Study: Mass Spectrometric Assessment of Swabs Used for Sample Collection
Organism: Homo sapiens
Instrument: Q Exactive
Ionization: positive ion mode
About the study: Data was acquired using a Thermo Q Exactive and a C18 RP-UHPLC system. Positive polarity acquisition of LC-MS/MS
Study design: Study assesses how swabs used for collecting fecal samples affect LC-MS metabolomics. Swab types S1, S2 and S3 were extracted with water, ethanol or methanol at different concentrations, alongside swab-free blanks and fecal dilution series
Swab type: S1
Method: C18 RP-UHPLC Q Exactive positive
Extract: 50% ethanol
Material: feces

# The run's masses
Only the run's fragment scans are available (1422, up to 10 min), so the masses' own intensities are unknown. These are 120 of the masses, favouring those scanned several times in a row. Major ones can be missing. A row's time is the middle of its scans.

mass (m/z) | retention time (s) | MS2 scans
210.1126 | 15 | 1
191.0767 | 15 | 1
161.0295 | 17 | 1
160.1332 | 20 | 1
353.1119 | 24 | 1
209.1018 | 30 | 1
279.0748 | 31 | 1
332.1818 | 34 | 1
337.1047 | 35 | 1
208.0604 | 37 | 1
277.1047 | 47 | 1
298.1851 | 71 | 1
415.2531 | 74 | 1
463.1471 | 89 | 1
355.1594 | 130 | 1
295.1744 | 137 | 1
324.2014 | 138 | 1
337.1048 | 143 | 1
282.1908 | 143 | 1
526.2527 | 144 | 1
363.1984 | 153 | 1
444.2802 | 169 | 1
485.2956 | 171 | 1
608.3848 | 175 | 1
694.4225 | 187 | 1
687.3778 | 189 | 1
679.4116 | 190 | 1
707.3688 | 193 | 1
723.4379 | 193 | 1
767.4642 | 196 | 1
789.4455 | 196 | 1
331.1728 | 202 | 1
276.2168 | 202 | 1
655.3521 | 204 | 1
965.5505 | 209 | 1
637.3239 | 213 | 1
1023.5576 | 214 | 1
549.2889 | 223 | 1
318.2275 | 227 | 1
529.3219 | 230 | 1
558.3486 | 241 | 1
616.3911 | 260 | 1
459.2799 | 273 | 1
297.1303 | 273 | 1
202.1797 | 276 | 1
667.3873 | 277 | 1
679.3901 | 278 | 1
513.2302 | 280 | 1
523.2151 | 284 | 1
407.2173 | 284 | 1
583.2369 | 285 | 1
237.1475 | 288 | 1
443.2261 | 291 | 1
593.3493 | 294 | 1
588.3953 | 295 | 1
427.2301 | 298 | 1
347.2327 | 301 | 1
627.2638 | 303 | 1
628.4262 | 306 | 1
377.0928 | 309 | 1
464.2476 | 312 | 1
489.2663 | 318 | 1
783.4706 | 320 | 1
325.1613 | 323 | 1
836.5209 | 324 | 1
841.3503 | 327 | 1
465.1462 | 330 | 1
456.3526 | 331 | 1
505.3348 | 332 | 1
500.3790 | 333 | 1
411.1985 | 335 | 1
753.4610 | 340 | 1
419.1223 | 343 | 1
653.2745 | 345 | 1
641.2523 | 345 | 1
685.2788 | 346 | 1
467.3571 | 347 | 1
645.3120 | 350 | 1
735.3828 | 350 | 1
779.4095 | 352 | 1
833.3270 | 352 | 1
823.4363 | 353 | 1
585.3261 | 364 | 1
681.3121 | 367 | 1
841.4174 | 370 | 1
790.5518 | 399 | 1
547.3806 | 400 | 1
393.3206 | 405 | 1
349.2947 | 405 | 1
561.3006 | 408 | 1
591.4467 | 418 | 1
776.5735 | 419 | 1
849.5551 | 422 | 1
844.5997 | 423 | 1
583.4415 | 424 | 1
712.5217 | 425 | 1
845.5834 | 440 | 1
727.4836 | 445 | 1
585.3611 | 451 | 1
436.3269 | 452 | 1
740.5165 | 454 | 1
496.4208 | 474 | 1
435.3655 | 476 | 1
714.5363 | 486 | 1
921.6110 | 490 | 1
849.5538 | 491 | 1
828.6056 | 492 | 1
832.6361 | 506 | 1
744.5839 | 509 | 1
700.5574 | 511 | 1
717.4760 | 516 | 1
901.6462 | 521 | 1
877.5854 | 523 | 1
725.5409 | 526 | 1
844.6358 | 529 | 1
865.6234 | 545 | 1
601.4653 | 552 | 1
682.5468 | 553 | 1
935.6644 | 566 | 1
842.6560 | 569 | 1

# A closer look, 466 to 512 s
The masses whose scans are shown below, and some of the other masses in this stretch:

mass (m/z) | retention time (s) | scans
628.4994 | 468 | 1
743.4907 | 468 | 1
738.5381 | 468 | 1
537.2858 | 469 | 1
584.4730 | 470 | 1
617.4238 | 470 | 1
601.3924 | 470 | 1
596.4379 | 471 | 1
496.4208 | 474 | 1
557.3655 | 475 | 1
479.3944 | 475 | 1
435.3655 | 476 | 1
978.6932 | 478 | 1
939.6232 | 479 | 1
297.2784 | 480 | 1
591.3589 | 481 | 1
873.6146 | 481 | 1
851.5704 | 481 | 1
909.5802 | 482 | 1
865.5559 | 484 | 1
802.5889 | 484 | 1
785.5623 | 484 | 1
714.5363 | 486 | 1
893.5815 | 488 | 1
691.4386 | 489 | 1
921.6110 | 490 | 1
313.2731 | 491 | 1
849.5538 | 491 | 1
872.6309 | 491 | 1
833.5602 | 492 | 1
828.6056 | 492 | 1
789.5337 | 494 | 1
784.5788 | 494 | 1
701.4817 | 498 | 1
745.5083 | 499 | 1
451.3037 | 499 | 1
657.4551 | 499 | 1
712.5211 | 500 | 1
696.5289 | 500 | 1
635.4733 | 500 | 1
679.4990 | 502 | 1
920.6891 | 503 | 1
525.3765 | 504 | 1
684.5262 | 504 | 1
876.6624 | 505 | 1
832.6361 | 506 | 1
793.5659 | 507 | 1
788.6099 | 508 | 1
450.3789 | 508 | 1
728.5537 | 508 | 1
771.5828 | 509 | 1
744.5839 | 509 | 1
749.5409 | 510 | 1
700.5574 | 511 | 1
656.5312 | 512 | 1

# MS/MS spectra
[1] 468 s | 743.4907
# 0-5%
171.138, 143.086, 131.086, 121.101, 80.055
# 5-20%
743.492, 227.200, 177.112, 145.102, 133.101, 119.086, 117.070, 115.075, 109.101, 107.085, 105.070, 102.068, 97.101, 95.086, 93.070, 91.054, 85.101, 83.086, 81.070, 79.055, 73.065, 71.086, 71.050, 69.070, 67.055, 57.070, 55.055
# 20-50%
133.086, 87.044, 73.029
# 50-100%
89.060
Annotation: Tentatively CCCCCC=CCC=CCCCCCCCC(=O)OCCOCCOCCOCCOCCOCCOCCOCCOCCOCCO or a related isomer (C38H72O12, [M+Na]+). This ion alone may not settle the call. (p = 0.61).
Peak assignments: 55.055 C4H7+; 57.070 C4H9+; 67.055 C5H7+; 69.070 C5H9+; 71.050 C4H7O+; 71.086 C5H11+; 73.029 C3H5O2+; 73.065 C4H9O+; 79.055 C6H7+; 81.070 C6H9+; 83.086 C6H11+; 85.101 C6H13+; 87.044 C4H7O2+; 89.060 C4H9O2+; 91.054 C7H7+; 93.070 C7H9+; 95.086 C7H11+; 97.101 C7H13+; 105.070 C8H9+; 107.085 C8H11+; 109.101 C8H13+; 115.075 C6H11O2+; 117.070 C9H9+; 119.086 C9H11+; 145.102 C11H13+; 227.200 C14H27O2+; 743.492 C38H72NaO12+ precursor

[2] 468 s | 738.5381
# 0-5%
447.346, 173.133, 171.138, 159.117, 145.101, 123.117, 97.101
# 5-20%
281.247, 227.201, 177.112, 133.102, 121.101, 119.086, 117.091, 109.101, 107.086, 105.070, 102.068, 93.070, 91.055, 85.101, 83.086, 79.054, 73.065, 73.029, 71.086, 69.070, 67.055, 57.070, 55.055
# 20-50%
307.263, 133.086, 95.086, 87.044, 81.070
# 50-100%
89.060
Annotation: Comes out with scan 1, and together they fit one molecule, C38H72O12, as [M+Na]+ there and [M+NH4]+ here. Tentatively CCCCCC=CCC=CCCCCCCCC(=O)OCCOCCOCCOCCOCCOCCOCCOCCOCCOCCO or a related isomer (C38H72O12, [M+NH4]+). (p = 0.65).
Peak assignments: 55.055 C4H7+; 57.070 C4H9+; 67.055 C5H7+; 69.070 C5H9+; 71.086 C5H11+; 73.029 C3H5O2+; 73.065 C4H9O+; 79.054 C6H7+; 81.070 C6H9+; 83.086 C6H11+; 85.101 C6H13+; 87.044 C4H7O2+; 89.060 C4H9O2+; 91.055 C7H7+; 93.070 C7H9+; 95.086 C7H11+; 97.101 C7H13+; 105.070 C8H9+; 107.086 C8H11+; 109.101 C8H13+; 117.091 C6H13O2+; 119.086 C9H11+; 121.101 C9H13+; 123.117 C9H15+; 171.138 C10H19O2+; 173.133 C13H17+; 227.201 C14H27O2+; 281.247 C18H33O2+; 307.263 C20H35O2+

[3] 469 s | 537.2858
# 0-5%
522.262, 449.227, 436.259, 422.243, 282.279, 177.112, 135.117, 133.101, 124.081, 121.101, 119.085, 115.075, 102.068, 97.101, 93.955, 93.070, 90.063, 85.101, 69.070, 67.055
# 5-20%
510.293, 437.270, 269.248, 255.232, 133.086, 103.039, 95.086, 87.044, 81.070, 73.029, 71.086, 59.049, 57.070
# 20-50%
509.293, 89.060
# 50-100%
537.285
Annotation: Tentative composition C33H37N4O3+. A better scan would help confirm this. (p = 0.78).
Peak assignments: 57.070 C4H9+; 59.049 C3H7O+; 67.055 C5H7+; 69.070 C5H9+; 71.086 C5H11+; 73.029 C3H5O2+; 81.070 C6H9+; 85.101 C6H13+; 87.044 C4H7O2+; 93.070 C7H9+; 95.086 C7H11+; 97.101 C7H13+; 103.039 C4H7O3+; 115.075 C6H11O2+; 119.085 C9H11+; 121.101 C9H13+; 135.117 C10H15+; 422.243 C25H32N3O3+; 437.270 C29H33N4+; 509.293 C32H37N4O2+ (loss of CO); 537.285 C33H37N4O3+ precursor

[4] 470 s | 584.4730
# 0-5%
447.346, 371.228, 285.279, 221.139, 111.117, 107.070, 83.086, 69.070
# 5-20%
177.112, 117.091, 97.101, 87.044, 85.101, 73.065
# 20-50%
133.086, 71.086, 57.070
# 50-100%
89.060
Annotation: Tentatively CCCCCCCCCCCCCCOCCOCCOCCOCCOCCOCCOCCOCCO or a related isomer (C30H62O9, [M+NH4]+). (p = 0.50). Class: Organooxygen compounds.
Peak assignments: 57.070 C4H9+; 69.070 C5H9+; 71.086 C5H11+; 73.065 C4H9O+; 83.086 C6H11+; 85.101 C6H13+; 87.044 C4H7O2+; 89.060 C4H9O2+; 97.101 C7H13+; 117.091 C6H13O2+

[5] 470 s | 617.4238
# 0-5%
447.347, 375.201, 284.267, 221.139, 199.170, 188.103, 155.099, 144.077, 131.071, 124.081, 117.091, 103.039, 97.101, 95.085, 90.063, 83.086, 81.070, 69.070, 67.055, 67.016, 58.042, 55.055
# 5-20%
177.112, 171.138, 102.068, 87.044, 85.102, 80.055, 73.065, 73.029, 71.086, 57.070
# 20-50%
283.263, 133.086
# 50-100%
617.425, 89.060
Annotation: C31H62NaO10+; most likely C31H62O10 as [M+Na]+. No structure assigned. This ion alone may not settle the call. (p = 0.79).
Peak assignments: 57.070 C4H9+; 69.070 C5H9+; 71.086 C5H11+; 73.029 C3H5O2+; 73.065 C4H9O+; 81.070 C6H9+; 83.086 C6H11+; 85.102 C6H13+; 87.044 C4H7O2+; 89.060 C4H9O2+; 95.085 C7H11+; 97.101 C7H13+; 117.091 C6H13O2+; 131.071 C6H11O3+; 171.138 C10H19O2+; 199.170 C12H23O2+; 221.139 C10H21O5+; 283.263 C18H35O2+; 375.201 C16H32NaO8+; 447.347 C28H47O4+; 617.425 C31H62NaO10+ precursor

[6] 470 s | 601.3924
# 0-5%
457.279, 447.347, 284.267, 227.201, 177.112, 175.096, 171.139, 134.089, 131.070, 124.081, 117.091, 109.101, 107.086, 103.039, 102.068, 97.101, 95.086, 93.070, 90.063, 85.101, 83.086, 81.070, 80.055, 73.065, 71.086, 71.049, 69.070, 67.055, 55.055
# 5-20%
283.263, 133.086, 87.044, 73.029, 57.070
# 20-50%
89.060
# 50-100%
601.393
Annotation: Tentative composition C30H58NaO10+. (p = 0.59).
Peak assignments: 55.055 C4H7+; 57.070 C4H9+; 67.055 C5H7+; 69.070 C5H9+; 71.086 C5H11+; 73.029 C3H5O2+; 73.065 C4H9O+; 81.070 C6H9+; 83.086 C6H11+; 85.101 C6H13+; 87.044 C4H7O2+; 89.060 C4H9O2+; 95.086 C7H11+; 109.101 C8H13+; 171.139 C10H19O2+; 283.263 C18H35O2+; 447.347 C28H47O4+; 457.279 C22H42NaO8+; 601.393 C30H58NaO10+ precursor

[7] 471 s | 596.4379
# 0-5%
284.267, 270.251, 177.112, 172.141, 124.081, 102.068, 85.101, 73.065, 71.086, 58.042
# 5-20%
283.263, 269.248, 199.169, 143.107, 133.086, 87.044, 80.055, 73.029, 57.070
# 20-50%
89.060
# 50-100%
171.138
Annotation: C30H62NO10+; most likely C30H58O10 as [M+NH4]+. No structure assigned. (p = 0.95).
Peak assignments: 57.070 C4H9+; 71.086 C5H11+; 73.029 C3H5O2+; 87.044 C4H7O2+; 89.060 C4H9O2+; 143.107 C8H15O2+; 171.138 C10H19O2+; 199.169 C12H23O2+; 269.248 C17H33O2+; 283.263 C18H35O2+
Candidates for C30H58O10 [M+NH4]+, with the chance of each: 48% CCCCCCCCCC(=O)OCCOCCOCCOCCOCCOCCOCCOC(=O)CCCCC; 15% CCCCCCCC(=O)OCCOCCOCCOCCOCCOCCOCCOC(=O)CCCCCCC; 5% CCCCC(CC)C(=O)OCCOCCOCCOCCOCCOCCOCCOC(=O)C(CC)CCCC; 5% CCCCCCCC(=O)OCCOCCOCCOCCOCCOCCOCCOC(=O)C(CC)CCCC; 27% other

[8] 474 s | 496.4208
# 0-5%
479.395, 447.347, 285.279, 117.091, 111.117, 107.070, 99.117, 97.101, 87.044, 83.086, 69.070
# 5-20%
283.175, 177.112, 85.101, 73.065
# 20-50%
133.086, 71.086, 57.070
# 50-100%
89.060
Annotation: Tentatively 3,6,9,12,15,18-Hexaoxadotriacontan-1-ol, CCCCCCCCCCCCCCOCCOCCOCCOCCOCCOCCO or a related isomer (C26H54O7, [M+NH4]+). (p = 0.58). Class: Organooxygen compounds.
Peak assignments: 57.070 C4H9+; 71.086 C5H11+; 73.065 C4H9O+; 85.101 C6H13+; 97.101 C7H13+; 283.175 C12H27O7+; 479.395 C26H55O7+ (loss of NH3)

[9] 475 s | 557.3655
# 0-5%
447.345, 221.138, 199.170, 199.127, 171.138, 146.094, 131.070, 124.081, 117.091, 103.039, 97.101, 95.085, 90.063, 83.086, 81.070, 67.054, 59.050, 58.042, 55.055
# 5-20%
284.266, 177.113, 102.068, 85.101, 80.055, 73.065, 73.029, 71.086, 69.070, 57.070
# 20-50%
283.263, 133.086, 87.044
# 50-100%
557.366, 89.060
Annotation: Tentatively CCCCCCCCCCCCCCCC(=O)OCCOCCOCCOCCOCCOCC(=O)O or a related isomer (C28H54O9, [M+Na]+). A better scan would help confirm this. (p = 0.61).
Peak assignments: 57.070 C4H9+; 59.050 C3H7O+; 67.054 C5H7+; 69.070 C5H9+; 71.086 C5H11+; 73.029 C3H5O2+; 73.065 C4H9O+; 83.086 C6H11+; 85.101 C6H13+; 87.044 C4H7O2+; 89.060 C4H9O2+; 97.101 C7H13+; 103.039 C4H7O3+; 117.091 C6H13O2+; 131.070 C6H11O3+; 283.263 C18H35O2+; 447.345 C26H48NaO4+; 557.366 C28H54NaO9+ precursor

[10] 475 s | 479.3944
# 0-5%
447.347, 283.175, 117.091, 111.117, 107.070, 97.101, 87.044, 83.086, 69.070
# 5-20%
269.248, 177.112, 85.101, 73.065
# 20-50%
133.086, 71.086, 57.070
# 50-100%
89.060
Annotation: Elutes with scan 8, and the two masses fit one molecule, C26H54O7, as [M+NH4]+ there and [M+H]+ here. Tentatively 3,6,9,12,15,18-Hexaoxadotriacontan-1-ol, CCCCCCCCCCCCCCOCCOCCOCCOCCOCCOCCO or a related isomer (C26H54O7, [M+H]+). (p = 0.67). Class: Organooxygen compounds.
Peak assignments: 57.070 C4H9+; 71.086 C5H11+; 73.065 C4H9O+; 85.101 C6H13+

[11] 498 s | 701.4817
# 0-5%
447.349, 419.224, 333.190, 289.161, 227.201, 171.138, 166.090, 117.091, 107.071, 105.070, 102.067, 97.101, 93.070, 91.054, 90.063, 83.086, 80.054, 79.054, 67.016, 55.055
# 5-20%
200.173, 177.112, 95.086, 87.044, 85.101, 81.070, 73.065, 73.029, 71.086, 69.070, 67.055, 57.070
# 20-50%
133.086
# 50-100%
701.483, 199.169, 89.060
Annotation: Tentatively CCCCCCCCC=CCCCCCCCC(=O)OCCOCCOCCOCCOCCOCCOCCOCCOCCO or a related isomer (C36H70O11, [M+Na]+). This ion alone may not settle the call. (p = 0.53).
Peak assignments: 55.055 C4H7+; 57.070 C4H9+; 67.055 C5H7+; 69.070 C5H9+; 71.086 C5H11+; 73.029 C3H5O2+; 73.065 C4H9O+; 81.070 C6H9+; 83.086 C6H11+; 85.101 C6H13+; 87.044 C4H7O2+; 89.060 C4H9O2+; 95.086 C7H11+; 97.101 C7H13+; 117.091 C6H13O2+; 171.138 C10H19O2+; 199.169 C12H23O2+; 227.201 C14H27O2+; 419.224 C18H36NaO9+; 701.483 C36H70NaO11+ precursor

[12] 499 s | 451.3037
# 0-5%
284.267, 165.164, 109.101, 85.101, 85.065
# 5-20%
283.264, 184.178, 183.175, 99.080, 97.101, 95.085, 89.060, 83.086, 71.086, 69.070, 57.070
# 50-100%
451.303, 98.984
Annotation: Fragments with one fitting formula: 99.080 C6H11O+, 97.101 C7H13+, 95.085 C7H11+, 89.060 C4H9O2+, 83.086 C6H11+, 71.086 C5H11+, 69.070 C5H9+, 57.070 C4H9+. No confident formula. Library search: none.

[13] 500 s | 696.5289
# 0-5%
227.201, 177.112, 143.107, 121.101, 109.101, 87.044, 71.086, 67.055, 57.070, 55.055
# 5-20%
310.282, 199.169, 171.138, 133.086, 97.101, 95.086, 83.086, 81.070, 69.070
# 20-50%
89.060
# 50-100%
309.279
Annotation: Elutes with scan 11, and together they fit one molecule, C36H70O11, as [M+Na]+ there and [M+NH4]+ here. Tentatively CCCCCCCCC=CCCCCCCCC(=O)OCCOCCOCCOCCOCCOCCOCCOCCOCCO or a related isomer (C36H70O11, [M+NH4]+). (p = 0.64). Class: Fatty Acyls.
Peak assignments: 69.070 C5H9+; 81.070 C6H9+; 83.086 C6H11+; 87.044 C4H7O2+; 89.060 C4H9O2+; 95.086 C7H11+; 97.101 C7H13+; 171.138 C10H19O2+; 199.169 C12H23O2+; 309.279 C20H37O2+

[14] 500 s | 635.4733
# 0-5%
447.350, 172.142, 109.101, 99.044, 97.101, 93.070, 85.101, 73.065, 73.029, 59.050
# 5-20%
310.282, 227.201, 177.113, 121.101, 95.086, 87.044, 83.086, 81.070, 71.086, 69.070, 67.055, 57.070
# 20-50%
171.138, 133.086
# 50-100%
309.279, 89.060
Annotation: C34H67O10+; most likely C34H66O10 as [M+H]+. No structure assigned. (p = 0.93).
Peak assignments: 57.070 C4H9+; 67.055 C5H7+; 69.070 C5H9+; 71.086 C5H11+; 73.029 C3H5O2+; 81.070 C6H9+; 83.086 C6H11+; 87.044 C4H7O2+; 93.070 C7H9+; 95.086 C7H11+; 97.101 C7H13+; 109.101 C8H13+; 121.101 C9H13+; 171.138 C10H19O2+; 227.201 C14H27O2+; 309.279 C20H37O2+
Candidates for C34H66O10 [M+H]+, with the chance of each: 57% CCCCCCCCC=CCCCCCCCC(=O)OCCOCCOCCOCCOCCOCCOCCOCCO; 43% other

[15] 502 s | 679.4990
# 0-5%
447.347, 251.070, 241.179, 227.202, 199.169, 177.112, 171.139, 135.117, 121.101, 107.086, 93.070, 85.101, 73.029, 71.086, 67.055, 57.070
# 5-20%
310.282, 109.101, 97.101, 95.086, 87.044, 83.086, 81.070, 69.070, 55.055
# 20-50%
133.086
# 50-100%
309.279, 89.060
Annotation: Appears at about the same time as scan 11, and the two masses fit one molecule, C36H70O11, as [M+Na]+ there and [M+H]+ here. That would make the ion C36H71O11+.
Peak assignments: 55.055 C4H7+; 57.070 C4H9+; 67.055 C5H7+; 69.070 C5H9+; 73.029 C3H5O2+; 81.070 C6H9+; 83.086 C6H11+; 87.044 C4H7O2+; 89.060 C4H9O2+; 95.086 C7H11+; 97.101 C7H13+; 109.101 C8H13+; 309.279 C20H37O2+

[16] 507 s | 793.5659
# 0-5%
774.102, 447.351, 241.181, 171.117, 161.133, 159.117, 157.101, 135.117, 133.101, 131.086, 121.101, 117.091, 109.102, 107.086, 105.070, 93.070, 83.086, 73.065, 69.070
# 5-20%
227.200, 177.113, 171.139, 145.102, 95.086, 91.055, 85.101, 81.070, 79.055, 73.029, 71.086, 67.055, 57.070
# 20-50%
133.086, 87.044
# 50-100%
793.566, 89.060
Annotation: C40H82NaO13+; most likely C40H82O13 as [M+Na]+. No structure assigned. (p = 0.91). Class: Organooxygen compounds. This ion alone may not settle the call.
Peak assignments: 57.070 C4H9+; 67.055 C5H7+; 71.086 C5H11+; 73.029 C3H5O2+; 73.065 C4H9O+; 79.055 C6H7+; 81.070 C6H9+; 83.086 C6H11+; 85.101 C6H13+; 87.044 C4H7O2+; 89.060 C4H9O2+; 91.055 C7H7+; 93.070 C7H9+; 95.086 C7H11+; 105.070 C8H9+; 107.086 C8H11+; 109.102 C8H13+; 117.091 C6H13O2+; 121.101 C9H13+; 131.086 C10H11+; 145.102 C11H13+; 159.117 C12H15+; 161.133 C12H17+; 171.139 C10H19O2+; 227.200 C14H27O2+; 241.181 C14H25O3+; 793.566 C40H82NaO13+ precursor

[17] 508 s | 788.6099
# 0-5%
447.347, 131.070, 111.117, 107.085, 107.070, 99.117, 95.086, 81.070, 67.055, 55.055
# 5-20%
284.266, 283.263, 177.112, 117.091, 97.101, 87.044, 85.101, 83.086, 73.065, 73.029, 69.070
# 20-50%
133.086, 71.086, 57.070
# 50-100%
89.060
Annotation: Elutes with scan 16, and the two masses fit one molecule, C40H82O13, as [M+Na]+ there and [M+NH4]+ here. That would make the ion C40H86NO13+.
Peak assignments: 57.070 C4H9+; 69.070 C5H9+; 71.086 C5H11+; 73.029 C3H5O2+; 73.065 C4H9O+; 83.086 C6H11+; 85.101 C6H13+; 87.044 C4H7O2+; 89.060 C4H9O2+; 97.101 C7H13+; 117.091 C6H13O2+; 283.263 C18H35O2+

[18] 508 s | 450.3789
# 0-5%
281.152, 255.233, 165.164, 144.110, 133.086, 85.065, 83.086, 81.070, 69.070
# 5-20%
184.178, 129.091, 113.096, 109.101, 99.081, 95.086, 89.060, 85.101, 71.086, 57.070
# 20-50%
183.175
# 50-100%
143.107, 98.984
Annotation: C24H52NO6+; most likely C24H48O6 as [M+NH4]+. No structure assigned. (p = 0.94).
Peak assignments: 57.070 C4H9+; 71.086 C5H11+; 85.101 C6H13+; 95.086 C7H11+; 99.081 C6H11O+; 109.101 C8H13+; 113.096 C7H13O+; 129.091 C7H13O2+; 143.107 C8H15O2+; 183.175 C12H23O+

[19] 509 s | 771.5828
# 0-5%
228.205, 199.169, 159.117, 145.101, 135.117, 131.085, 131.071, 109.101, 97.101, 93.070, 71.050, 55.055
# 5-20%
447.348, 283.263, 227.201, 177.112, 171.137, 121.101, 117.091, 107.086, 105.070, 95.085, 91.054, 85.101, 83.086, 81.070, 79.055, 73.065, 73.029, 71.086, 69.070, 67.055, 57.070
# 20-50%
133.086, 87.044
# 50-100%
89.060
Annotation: Comes out with scan 16, and the two masses fit one molecule, C40H82O13, as [M+Na]+ there and [M+H]+ here. Tentatively CCCCCCCCCCCCCCCCOCCOCCOCCOCCOCCOCCOCCOCCOCCOCCOCCOCCO or a related isomer (C40H82O13, [M+H]+). (p = 0.52).
Peak assignments: 57.070 C4H9+; 67.055 C5H7+; 69.070 C5H9+; 71.086 C5H11+; 73.029 C3H5O2+; 73.065 C4H9O+; 79.055 C6H7+; 81.070 C6H9+; 83.086 C6H11+; 85.101 C6H13+; 87.044 C4H7O2+; 89.060 C4H9O2+; 91.054 C7H7+; 93.070 C7H9+; 95.085 C7H11+; 105.070 C8H9+; 107.086 C8H11+; 117.091 C6H13O2+; 121.101 C9H13+; 131.085 C10H11+; 145.101 C11H13+; 171.137 C10H19O2+; 227.201 C14H27O2+; 283.263 C18H35O2+
Candidates for C40H82O13 [M+H]+, with the chance of each: 44% CCCCCCCCCCCCCCCCOCCOCCOCCOCCOCCOCCOCCOCCOCCOCCOCCOCCO; 56% other

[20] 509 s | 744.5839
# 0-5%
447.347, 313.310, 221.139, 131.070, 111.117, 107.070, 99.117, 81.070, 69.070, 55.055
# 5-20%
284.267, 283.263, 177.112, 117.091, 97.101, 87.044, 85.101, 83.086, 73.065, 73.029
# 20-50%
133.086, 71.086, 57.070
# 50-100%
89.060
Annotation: C38H82NO12+; most likely C38H78O12 as [M+NH4]+. No structure assigned. (p = 0.98).
Peak assignments: 57.070 C4H9+; 69.070 C5H9+; 71.086 C5H11+; 73.029 C3H5O2+; 73.065 C4H9O+; 83.086 C6H11+; 85.101 C6H13+; 87.044 C4H7O2+; 89.060 C4H9O2+; 97.101 C7H13+; 117.091 C6H13O2+; 283.263 C18H35O2+
Candidates for C38H78O12 [M+NH4]+, with the chance of each: 44% CCCCCCCCCCCCCCCCOCCOCCOCCOCCOCCOCCOCCOCCOCCOCCOCCO; 56% other

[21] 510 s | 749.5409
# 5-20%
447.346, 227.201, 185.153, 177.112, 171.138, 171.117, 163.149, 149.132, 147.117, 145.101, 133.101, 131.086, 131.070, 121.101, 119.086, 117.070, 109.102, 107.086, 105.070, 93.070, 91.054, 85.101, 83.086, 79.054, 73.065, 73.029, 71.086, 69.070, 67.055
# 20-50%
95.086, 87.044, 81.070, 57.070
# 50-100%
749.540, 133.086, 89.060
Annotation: Comes out with scan 20, and together they fit one molecule, C38H78O12, as [M+NH4]+ there and [M+Na]+ here. Tentatively CCCCCCCCCCCCCCCCOCCOCCOCCOCCOCCOCCOCCOCCOCCOCCOCCO or a related isomer (C38H78O12, [M+Na]+). (p = 0.51). Class: Organooxygen compounds. This ion alone may not settle the call.
Peak assignments: 57.070 C4H9+; 67.055 C5H7+; 69.070 C5H9+; 71.086 C5H11+; 73.029 C3H5O2+; 73.065 C4H9O+; 79.054 C6H7+; 81.070 C6H9+; 83.086 C6H11+; 85.101 C6H13+; 87.044 C4H7O2+; 89.060 C4H9O2+; 91.054 C7H7+; 93.070 C7H9+; 95.086 C7H11+; 105.070 C8H9+; 107.086 C8H11+; 109.102 C8H13+; 117.070 C9H9+; 119.086 C9H11+; 121.101 C9H13+; 131.070 C6H11O3+; 131.086 C10H11+; 145.101 C11H13+; 147.117 C11H15+; 149.132 C11H17+; 163.149 C12H19+; 171.117 C13H15+; 171.138 C10H19O2+; 185.153 C11H21O2+; 227.201 C14H27O2+; 749.540 C38H78NaO12+ precursor

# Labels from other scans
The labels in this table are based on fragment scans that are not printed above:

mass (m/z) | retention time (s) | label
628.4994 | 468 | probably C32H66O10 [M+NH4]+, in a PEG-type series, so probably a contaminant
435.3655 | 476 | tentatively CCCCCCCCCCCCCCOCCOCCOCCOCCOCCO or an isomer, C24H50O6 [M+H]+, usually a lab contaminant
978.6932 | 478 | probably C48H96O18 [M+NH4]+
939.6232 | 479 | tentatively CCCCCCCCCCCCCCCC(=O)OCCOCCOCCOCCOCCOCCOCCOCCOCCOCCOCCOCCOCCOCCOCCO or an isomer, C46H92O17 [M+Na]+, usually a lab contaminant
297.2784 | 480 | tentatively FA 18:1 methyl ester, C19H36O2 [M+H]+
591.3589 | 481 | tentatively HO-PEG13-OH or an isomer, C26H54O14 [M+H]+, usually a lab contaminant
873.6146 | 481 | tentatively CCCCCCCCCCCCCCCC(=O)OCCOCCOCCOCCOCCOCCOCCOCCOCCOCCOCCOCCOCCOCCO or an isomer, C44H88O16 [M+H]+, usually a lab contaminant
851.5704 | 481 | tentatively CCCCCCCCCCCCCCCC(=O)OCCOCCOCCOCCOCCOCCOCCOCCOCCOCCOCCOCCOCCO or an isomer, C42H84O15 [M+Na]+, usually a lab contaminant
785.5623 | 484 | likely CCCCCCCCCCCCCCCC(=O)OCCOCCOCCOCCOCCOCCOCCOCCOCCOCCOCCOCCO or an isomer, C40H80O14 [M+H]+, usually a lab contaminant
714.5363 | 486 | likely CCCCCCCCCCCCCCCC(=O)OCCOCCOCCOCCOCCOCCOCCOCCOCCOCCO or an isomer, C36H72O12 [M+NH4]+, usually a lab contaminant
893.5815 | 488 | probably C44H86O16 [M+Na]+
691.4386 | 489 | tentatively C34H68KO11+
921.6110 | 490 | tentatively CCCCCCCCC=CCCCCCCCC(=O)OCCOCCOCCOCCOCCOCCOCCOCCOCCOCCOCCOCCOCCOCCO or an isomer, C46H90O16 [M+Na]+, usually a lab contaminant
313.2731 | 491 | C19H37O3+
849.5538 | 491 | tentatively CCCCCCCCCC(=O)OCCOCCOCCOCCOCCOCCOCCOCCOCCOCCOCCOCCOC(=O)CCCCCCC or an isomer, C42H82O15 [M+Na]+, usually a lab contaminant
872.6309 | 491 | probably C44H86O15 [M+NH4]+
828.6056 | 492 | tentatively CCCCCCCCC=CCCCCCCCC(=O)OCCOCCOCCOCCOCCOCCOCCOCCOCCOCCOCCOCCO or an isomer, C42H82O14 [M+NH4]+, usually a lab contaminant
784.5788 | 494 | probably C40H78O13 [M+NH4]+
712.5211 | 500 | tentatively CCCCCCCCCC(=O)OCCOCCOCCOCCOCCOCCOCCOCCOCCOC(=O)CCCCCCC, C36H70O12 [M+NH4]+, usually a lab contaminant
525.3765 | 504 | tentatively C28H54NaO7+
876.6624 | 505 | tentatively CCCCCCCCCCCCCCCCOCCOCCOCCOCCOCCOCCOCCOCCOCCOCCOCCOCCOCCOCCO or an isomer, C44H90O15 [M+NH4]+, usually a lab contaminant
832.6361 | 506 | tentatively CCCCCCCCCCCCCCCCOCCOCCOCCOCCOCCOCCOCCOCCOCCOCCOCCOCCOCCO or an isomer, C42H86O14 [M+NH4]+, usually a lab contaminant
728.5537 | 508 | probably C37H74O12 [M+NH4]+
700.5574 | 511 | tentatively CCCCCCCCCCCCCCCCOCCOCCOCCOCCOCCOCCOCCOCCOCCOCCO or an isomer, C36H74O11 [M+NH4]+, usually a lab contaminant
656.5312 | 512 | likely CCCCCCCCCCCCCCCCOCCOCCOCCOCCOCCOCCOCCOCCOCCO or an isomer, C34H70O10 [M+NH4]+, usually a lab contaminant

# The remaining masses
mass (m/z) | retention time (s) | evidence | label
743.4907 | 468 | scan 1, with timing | probably [M+Na]+ of the molecule that gives 738.5381 (C38H72O12), usually a lab contaminant
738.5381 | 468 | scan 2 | tentatively CCCCCC=CCC=CCCCCCCCC(=O)OCCOCCOCCOCCOCCOCCOCCOCCOCCOCCO or an isomer, C38H72O12 [M+NH4]+, usually a lab contaminant
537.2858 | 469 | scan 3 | tentatively C33H37N4O3+
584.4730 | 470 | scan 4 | tentatively CCCCCCCCCCCCCCOCCOCCOCCOCCOCCOCCOCCOCCO or an isomer, C30H62O9 [M+NH4]+, usually a lab contaminant
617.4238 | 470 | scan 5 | probably C31H62O10 [M+Na]+
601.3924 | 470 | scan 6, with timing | probably [M+Na]+ of the molecule that gives 596.4379 (C30H58O10)
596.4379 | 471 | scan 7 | probably C30H58O10 [M+NH4]+
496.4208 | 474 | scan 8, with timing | probably [M+NH4]+ of the molecule that gives 479.3944 (tentatively 3,6,9,12,15,18-Hexaoxadotriacontan-1-ol or an isomer), usually a lab contaminant
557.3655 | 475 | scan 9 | tentatively CCCCCCCCCCCCCCCC(=O)OCCOCCOCCOCCOCCOCC(=O)O or an isomer, C28H54O9 [M+Na]+, usually a lab contaminant
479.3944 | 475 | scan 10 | tentatively 3,6,9,12,15,18-Hexaoxadotriacontan-1-ol or an isomer, C26H54O7 [M+H]+, usually a lab contaminant
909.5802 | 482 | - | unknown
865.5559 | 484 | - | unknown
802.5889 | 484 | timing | probably [M+NH4]+ of the molecule that gives 785.5623 (C40H80O14), usually a lab contaminant
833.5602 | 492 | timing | probably [M+Na]+ of the molecule that gives 828.6056 (C42H82O14), usually a lab contaminant
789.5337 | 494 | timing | probably [M+Na]+ of the molecule that gives 784.5788 (C40H78O13)
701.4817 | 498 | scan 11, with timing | probably [M+Na]+ of the molecule that gives 696.5289 (C36H70O11), usually a lab contaminant
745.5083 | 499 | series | likely an ethoxylated polymer, one of a series with steps of C2H4O
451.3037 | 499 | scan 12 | unknown
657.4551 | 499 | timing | probably [M+Na]+ of the molecule that gives 635.4733 (C34H66O10)
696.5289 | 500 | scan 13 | tentatively CCCCCCCCC=CCCCCCCCC(=O)OCCOCCOCCOCCOCCOCCOCCOCCOCCO or an isomer, C36H70O11 [M+NH4]+, usually a lab contaminant
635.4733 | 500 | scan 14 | probably C34H66O10 [M+H]+
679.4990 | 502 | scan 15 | C36H71O11+
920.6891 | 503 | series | likely an ethoxylated polymer, one of a series with steps of C2H4O
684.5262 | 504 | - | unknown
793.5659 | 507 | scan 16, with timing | probably [M+Na]+ of the molecule that gives 771.5828 (C40H82O13), usually a lab contaminant
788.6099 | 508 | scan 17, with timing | probably [M+NH4]+ of the molecule that gives 771.5828 (C40H82O13), usually a lab contaminant
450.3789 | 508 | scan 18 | probably C24H48O6 [M+NH4]+
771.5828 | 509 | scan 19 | tentatively CCCCCCCCCCCCCCCCOCCOCCOCCOCCOCCOCCOCCOCCOCCOCCOCCOCCO or an isomer, C40H82O13 [M+H]+, usually a lab contaminant
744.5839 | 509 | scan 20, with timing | probably [M+NH4]+ of the molecule that gives 749.5409 (C38H78O12), usually a lab contaminant
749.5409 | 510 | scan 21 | tentatively CCCCCCCCCCCCCCCCOCCOCCOCCOCCOCCOCCOCCOCCOCCOCCOCCO or an isomer, C38H78O12 [M+Na]+, usually a lab contaminant

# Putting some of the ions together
- At 468 s, 2 masses probably come from one molecule, tentatively CCCCCC=CCC=CCCCCCCCC(=O)OCCOCCOCCOCCOCCOCCOCCOCCOCCOCCO or an isomer (C38H72O12), usually a lab contaminant: 738.5381 [M+NH4]+ and 743.4907 [M+Na]+.
- At 471 s, 2 masses probably come from one molecule, C30H58O10: 596.4379 [M+NH4]+ and 601.3924 [M+Na]+.
- At 475 s, 2 masses probably come from one molecule, tentatively 3,6,9,12,15,18-Hexaoxadotriacontan-1-ol or an isomer (C26H54O7), usually a lab contaminant: 479.3944 [M+H]+ and 496.4208 [M+NH4]+.
- At 484 s, 2 masses probably come from one molecule, likely CCCCCCCCCCCCCCCC(=O)OCCOCCOCCOCCOCCOCCOCCOCCOCCOCCOCCOCCO or an isomer (C40H80O14), usually a lab contaminant: 785.5623 [M+H]+ and 802.5889 [M+NH4]+.
- At 492 s, 2 masses probably come from one molecule, tentatively CCCCCCCCC=CCCCCCCCC(=O)OCCOCCOCCOCCOCCOCCOCCOCCOCCOCCOCCOCCO or an isomer (C42H82O14), usually a lab contaminant: 828.6056 [M+NH4]+ and 833.5602 [M+Na]+.
- At 494 s, 2 masses probably come from one molecule, C40H78O13: 784.5788 [M+NH4]+ and 789.5337 [M+Na]+.
- At 500 s, 2 masses probably come from one molecule, tentatively CCCCCCCCC=CCCCCCCCC(=O)OCCOCCOCCOCCOCCOCCOCCOCCOCCO or an isomer (C36H70O11), usually a lab contaminant: 696.5289 [M+NH4]+ and 701.4817 [M+Na]+.
- At 500 s, 2 masses probably come from one molecule, C34H66O10: 635.4733 [M+H]+ and 657.4551 [M+Na]+.
- At 509 s, 3 masses probably come from one molecule, tentatively CCCCCCCCCCCCCCCCOCCOCCOCCOCCOCCOCCOCCOCCOCCOCCOCCOCCO or an isomer (C40H82O13), usually a lab contaminant: 771.5828 [M+H]+, 793.5659 [M+Na]+ and 788.6099 [M+NH4]+.
- At 510 s, 2 masses probably come from one molecule, tentatively CCCCCCCCCCCCCCCCOCCOCCOCCOCCOCCOCCOCCOCCOCCOCCOCCO or an isomer (C38H78O12), usually a lab contaminant: 749.5409 [M+Na]+ and 744.5839 [M+NH4]+.